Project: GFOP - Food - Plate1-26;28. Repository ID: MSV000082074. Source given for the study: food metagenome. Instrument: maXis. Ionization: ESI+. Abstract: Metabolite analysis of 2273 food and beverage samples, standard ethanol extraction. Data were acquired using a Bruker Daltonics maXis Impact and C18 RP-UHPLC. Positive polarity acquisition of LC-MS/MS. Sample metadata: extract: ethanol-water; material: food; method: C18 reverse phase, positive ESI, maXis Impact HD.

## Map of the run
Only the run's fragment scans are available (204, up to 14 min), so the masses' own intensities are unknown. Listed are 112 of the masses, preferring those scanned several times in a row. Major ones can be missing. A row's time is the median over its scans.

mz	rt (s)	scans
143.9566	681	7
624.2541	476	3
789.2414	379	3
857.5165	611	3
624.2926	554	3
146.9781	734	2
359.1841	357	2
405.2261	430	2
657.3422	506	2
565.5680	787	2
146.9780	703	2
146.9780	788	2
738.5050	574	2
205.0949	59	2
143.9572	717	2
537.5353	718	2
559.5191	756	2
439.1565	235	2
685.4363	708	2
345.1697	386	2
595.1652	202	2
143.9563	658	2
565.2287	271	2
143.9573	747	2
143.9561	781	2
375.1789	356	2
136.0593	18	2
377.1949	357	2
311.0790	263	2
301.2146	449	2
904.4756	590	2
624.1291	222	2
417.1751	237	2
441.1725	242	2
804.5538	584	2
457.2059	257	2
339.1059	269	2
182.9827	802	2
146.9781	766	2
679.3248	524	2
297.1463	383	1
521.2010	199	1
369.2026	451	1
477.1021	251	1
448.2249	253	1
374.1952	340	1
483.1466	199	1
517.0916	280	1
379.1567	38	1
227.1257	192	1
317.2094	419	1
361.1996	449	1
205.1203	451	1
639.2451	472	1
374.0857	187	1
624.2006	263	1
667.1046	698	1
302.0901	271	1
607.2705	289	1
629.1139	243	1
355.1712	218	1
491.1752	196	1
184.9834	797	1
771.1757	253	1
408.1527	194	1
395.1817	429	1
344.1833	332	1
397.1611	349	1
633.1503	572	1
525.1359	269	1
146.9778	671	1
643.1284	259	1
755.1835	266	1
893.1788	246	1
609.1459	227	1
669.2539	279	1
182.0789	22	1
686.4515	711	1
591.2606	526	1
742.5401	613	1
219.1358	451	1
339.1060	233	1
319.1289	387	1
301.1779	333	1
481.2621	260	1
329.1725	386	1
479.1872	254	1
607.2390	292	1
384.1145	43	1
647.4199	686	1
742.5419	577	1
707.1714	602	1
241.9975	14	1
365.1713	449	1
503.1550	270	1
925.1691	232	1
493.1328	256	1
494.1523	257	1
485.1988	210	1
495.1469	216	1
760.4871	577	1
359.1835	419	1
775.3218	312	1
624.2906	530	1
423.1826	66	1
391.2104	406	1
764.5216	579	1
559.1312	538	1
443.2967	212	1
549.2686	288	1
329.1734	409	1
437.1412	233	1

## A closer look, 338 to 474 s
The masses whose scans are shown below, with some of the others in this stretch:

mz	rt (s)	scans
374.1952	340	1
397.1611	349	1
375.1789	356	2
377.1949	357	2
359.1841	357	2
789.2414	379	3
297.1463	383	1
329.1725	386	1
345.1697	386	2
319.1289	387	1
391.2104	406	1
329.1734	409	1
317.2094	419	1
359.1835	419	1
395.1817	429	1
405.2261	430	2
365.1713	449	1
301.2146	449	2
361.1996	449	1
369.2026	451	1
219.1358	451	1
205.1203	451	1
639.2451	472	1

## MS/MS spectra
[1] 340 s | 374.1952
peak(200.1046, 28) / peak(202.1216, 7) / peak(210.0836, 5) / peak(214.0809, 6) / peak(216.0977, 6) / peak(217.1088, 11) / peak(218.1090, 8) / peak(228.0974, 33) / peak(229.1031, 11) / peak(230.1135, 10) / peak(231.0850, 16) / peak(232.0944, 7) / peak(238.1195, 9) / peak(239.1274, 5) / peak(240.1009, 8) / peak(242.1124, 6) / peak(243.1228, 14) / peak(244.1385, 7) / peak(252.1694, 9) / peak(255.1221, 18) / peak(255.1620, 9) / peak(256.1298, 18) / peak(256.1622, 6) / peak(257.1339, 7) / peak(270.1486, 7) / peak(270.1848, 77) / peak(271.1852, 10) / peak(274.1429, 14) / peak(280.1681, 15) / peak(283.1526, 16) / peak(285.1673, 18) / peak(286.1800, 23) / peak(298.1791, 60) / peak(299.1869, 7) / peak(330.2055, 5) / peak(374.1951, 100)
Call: Best ion formula, uncertain: C21H28NO5+.
Structure candidates for C21H27NO5 [M+H]+, most likely first:
  Spirotetramat, CCOC(=O)OC1=C(c2cc(C)ccc2C)C(=O)NC12CCC(OC)CC2: 0.15
  not listed: 0.85

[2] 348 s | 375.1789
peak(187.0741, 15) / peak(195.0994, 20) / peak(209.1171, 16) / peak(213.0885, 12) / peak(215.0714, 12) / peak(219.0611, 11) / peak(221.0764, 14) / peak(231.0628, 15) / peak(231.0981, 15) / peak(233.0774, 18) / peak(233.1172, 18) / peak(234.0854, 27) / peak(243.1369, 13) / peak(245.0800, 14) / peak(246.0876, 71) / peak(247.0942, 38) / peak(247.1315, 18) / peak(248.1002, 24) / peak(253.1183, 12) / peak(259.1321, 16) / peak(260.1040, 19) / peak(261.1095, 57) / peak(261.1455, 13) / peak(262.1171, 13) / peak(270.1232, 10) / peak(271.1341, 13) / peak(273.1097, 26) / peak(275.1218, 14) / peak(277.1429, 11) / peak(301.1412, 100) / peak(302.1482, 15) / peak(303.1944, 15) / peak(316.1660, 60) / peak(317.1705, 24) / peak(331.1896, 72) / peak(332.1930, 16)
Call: Mass differences fit CO2 to 331.1896, C5H8O4 to 243.1369.

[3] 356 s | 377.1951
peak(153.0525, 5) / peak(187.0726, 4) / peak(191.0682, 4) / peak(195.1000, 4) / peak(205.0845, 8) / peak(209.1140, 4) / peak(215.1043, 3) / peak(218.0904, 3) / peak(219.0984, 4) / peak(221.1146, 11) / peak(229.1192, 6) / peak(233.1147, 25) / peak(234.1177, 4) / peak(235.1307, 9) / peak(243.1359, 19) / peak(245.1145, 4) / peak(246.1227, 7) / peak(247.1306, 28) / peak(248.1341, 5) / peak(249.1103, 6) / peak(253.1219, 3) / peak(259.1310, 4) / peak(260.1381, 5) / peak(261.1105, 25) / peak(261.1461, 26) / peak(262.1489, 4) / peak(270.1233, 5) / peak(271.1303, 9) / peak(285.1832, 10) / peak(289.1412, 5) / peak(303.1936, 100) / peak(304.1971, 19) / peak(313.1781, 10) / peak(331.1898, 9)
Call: Mass differences fit C2H2O3 to 303.1936. Best ion formula, uncertain: C21H29O6+. This ion alone may not settle the call.

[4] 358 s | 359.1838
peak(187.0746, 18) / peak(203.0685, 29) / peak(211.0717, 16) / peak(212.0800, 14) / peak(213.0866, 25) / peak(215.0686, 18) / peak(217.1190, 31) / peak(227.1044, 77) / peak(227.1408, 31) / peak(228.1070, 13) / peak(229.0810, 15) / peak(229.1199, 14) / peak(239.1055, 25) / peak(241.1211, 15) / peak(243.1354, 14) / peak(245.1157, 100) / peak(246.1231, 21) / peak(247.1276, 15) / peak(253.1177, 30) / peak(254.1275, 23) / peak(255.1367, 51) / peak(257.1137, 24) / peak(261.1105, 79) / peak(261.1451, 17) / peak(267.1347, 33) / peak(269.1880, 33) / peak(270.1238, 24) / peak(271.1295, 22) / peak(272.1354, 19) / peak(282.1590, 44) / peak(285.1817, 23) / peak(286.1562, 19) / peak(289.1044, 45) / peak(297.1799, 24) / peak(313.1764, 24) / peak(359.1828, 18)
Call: Mass differences fit CH2O2 to 313.1764, C2H2O3 to 285.1817, C5H8O4 to 227.1408.

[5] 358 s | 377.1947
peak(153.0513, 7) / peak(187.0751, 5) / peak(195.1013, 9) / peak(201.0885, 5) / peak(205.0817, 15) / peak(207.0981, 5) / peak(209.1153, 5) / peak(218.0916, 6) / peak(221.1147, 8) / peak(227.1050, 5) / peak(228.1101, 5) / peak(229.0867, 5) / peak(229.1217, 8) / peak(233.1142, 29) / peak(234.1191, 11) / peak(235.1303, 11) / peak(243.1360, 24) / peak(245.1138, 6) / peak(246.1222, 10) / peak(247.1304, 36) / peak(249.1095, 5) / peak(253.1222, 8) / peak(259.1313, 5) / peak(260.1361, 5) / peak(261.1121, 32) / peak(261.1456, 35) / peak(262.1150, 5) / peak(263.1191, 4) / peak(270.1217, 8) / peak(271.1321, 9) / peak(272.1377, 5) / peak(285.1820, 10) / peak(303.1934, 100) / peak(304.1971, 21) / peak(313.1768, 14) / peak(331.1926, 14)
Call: Mass differences fit CH2O2 + H2O to 313.1768, C2H2O3 to 303.1934. Best ion formula, uncertain: C21H29O6+. This ion alone may not settle the call.

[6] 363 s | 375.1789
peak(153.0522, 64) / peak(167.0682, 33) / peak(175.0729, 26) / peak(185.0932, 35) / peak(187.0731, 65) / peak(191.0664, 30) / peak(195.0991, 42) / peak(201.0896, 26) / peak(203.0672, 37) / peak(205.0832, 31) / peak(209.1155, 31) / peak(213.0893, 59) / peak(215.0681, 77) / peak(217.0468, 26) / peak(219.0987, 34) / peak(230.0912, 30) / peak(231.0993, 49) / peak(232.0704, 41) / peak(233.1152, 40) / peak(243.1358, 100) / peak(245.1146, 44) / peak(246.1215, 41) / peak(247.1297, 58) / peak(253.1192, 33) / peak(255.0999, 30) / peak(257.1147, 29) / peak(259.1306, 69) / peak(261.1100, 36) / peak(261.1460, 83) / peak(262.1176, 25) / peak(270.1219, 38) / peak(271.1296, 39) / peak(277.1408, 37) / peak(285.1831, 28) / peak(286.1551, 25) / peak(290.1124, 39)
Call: Mass differences fit C5H8O4 to 243.1358. Ranked ion formulas (unconfirmed): C19H28NaO6+, score 0.11.

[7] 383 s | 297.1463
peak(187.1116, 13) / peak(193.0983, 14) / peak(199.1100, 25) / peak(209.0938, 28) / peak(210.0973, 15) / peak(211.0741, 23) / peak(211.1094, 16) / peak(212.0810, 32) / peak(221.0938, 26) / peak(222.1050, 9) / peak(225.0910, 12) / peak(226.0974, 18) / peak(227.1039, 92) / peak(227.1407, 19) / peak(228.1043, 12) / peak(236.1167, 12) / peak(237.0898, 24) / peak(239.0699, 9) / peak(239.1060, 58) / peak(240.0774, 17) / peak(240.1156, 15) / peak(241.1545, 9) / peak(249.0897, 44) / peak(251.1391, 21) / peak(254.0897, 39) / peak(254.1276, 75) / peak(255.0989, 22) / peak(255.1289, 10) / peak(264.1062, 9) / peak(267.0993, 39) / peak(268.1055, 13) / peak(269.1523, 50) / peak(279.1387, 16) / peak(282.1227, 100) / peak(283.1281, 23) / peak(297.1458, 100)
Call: Mass differences fit CO to 269.1523, C3H6 to 255.0989, CH2O2 to 251.1391. Best ion formula, uncertain: C14H21N2O5+. This spectrum alone may not be enough to confirm it.

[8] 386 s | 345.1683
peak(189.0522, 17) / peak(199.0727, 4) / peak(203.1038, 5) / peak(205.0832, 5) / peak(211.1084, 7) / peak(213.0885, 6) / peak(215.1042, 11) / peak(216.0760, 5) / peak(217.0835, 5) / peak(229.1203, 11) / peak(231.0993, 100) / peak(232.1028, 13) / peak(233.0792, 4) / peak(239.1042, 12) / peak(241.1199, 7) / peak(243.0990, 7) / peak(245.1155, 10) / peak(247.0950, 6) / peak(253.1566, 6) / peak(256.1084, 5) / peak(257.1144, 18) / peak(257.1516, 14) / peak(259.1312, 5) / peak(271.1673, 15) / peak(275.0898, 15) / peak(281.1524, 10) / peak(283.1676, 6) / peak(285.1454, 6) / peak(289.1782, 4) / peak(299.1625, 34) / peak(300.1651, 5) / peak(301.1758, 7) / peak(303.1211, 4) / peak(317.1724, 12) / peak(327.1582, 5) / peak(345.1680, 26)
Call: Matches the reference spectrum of Galdosol. Formula C20H24O5, ion [M+H]+, structure CC(C)c1cc2c(c(O)c1O)C13CCCC(C)(C)C1C(OC3=O)C2=O.

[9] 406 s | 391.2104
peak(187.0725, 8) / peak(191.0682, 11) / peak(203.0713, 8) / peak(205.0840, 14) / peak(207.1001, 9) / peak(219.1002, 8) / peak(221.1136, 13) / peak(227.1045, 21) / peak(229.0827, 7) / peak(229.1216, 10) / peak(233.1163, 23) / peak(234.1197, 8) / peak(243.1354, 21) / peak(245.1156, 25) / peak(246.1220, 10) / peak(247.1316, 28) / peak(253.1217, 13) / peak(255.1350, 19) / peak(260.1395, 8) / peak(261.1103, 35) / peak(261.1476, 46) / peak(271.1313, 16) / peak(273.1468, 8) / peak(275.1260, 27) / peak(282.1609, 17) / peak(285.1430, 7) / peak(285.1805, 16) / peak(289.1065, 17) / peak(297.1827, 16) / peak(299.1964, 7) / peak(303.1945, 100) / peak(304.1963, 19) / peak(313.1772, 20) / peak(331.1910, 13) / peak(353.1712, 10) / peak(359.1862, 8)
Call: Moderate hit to 11,12-Dihydroxy-7,14-dimethoxy-8,11,13-abietatrien-20,6-olide, COc1c(C(C)C)c(O)c(O)c2c1C(OC)C1OC(=O)C23CCCC(C)(C)C13; C22H30O6 as [M+H]+. The formula is firmer than the structure.

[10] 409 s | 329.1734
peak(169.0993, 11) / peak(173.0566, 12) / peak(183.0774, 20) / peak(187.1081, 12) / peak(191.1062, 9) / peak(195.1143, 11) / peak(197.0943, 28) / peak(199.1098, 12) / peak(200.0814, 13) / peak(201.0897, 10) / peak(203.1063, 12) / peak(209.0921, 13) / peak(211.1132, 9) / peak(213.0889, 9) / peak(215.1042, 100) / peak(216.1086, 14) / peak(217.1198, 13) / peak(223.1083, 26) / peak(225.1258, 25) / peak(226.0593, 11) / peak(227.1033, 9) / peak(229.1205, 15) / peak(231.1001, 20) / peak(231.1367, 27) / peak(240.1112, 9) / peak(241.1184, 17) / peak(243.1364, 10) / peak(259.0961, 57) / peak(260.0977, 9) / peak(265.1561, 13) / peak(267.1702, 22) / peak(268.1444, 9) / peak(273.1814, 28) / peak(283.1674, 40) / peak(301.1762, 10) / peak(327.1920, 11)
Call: Mass differences fit CH2O2 to 283.1674, CH2O2 + H2O to 265.1561.

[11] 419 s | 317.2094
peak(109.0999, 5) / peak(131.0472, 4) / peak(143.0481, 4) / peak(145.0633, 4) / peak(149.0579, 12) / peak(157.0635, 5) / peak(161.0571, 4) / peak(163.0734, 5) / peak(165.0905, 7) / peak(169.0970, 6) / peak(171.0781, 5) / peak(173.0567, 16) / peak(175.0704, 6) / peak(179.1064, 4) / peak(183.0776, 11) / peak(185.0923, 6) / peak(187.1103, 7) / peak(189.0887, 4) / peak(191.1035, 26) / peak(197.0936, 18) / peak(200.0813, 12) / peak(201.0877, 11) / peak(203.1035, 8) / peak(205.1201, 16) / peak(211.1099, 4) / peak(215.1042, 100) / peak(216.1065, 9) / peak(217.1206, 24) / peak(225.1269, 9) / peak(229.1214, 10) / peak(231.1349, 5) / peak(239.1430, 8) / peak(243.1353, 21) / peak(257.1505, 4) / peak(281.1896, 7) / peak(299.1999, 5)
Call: Ranked ion formulas (unconfirmed): C18H30NaO3+, score 0.27.

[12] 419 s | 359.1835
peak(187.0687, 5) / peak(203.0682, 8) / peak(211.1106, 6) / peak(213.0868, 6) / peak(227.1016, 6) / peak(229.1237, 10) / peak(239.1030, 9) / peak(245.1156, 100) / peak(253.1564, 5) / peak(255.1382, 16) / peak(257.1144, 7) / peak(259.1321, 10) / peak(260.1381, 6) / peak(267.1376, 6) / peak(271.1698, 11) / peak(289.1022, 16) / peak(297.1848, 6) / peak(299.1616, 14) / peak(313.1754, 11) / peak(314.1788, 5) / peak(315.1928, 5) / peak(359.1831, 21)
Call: Mass differences fit C2H4O2 to 299.1616.

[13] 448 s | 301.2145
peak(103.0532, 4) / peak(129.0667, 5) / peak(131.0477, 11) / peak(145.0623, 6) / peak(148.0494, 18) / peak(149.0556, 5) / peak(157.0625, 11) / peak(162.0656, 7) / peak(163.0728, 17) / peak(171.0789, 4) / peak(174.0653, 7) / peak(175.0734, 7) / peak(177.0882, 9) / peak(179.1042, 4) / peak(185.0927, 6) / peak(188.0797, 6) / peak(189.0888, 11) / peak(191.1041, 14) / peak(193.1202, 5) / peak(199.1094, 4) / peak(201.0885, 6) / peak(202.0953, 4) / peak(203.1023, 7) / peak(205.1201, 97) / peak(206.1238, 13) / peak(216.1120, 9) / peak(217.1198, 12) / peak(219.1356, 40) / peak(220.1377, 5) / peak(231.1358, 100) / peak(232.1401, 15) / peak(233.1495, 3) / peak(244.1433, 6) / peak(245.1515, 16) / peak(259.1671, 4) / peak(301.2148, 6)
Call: Mass differences fit C4H8 to 245.1515. Best ion formula, uncertain: C18H30NaO2+. This ion alone may not settle the call.

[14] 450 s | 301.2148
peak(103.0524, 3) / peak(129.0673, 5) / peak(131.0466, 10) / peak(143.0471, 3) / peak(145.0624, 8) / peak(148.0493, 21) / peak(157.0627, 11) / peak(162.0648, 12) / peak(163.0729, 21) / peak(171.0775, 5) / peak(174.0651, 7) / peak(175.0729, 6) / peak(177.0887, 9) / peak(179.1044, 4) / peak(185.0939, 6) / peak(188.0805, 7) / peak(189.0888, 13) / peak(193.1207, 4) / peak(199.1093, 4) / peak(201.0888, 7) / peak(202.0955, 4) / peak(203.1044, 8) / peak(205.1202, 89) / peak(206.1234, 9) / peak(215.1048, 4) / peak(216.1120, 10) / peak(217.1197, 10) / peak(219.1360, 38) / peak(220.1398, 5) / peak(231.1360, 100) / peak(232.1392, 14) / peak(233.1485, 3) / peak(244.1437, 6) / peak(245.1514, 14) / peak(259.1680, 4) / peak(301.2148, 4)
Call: Mass differences fit C4H8 to 245.1514. Ranked ion formulas (unconfirmed): C18H30NaO2+, score 0.14.

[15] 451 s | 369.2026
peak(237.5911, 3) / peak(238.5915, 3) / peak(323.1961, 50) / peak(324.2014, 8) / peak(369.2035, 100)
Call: Mass differences fit CH2O2 to 323.1961. Best ion formula, uncertain: C21H30NaO4+.

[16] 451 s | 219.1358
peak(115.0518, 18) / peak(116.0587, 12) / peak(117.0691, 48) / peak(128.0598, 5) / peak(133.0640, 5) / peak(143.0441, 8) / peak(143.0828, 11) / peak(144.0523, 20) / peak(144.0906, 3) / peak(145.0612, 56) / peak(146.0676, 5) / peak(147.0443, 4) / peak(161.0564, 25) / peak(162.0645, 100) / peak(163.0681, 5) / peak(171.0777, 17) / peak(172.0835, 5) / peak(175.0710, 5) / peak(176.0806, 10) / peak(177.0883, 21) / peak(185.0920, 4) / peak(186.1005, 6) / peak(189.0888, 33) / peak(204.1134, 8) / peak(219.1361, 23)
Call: Mass differences fit C3H6 to 177.0883. Small ions: 117.0691 C9H9+.

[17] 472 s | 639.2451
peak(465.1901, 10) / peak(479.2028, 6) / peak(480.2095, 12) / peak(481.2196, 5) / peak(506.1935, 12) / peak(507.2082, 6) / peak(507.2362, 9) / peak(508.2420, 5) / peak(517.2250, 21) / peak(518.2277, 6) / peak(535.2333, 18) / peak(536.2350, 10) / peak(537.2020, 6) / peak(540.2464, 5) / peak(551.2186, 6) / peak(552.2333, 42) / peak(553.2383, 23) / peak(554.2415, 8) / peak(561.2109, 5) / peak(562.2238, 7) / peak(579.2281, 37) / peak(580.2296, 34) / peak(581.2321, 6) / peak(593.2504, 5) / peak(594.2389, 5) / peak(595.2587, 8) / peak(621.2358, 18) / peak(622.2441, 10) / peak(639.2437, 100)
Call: Mass differences fit H2O to 621.2358. C35H35N4O8+; most likely C35H34N4O8 as [M+H]+. No structure assigned.

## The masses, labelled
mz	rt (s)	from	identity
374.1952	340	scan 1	tentatively C21H28NO5+
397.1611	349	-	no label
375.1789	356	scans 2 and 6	no label
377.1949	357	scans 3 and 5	tentatively C21H29O6+
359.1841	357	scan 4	no label
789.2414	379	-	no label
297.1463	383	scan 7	tentatively C14H21N2O5+
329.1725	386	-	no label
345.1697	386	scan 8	putatively Galdosol, C20H24O5 [M+H]+
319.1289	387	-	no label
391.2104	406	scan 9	tentatively 11,12-Dihydroxy-7,14-dimethoxy-8,11,13-abietatrien-20,6-olide or an isomer, C22H30O6 [M+H]+
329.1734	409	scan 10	no label
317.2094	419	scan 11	no label
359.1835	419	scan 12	no label
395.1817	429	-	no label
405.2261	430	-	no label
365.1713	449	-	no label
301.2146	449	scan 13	tentatively C18H30NaO2+
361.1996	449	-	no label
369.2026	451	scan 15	tentatively C21H30NaO4+
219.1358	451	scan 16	no label
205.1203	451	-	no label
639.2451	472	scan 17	probably C35H34N4O8 [M+H]+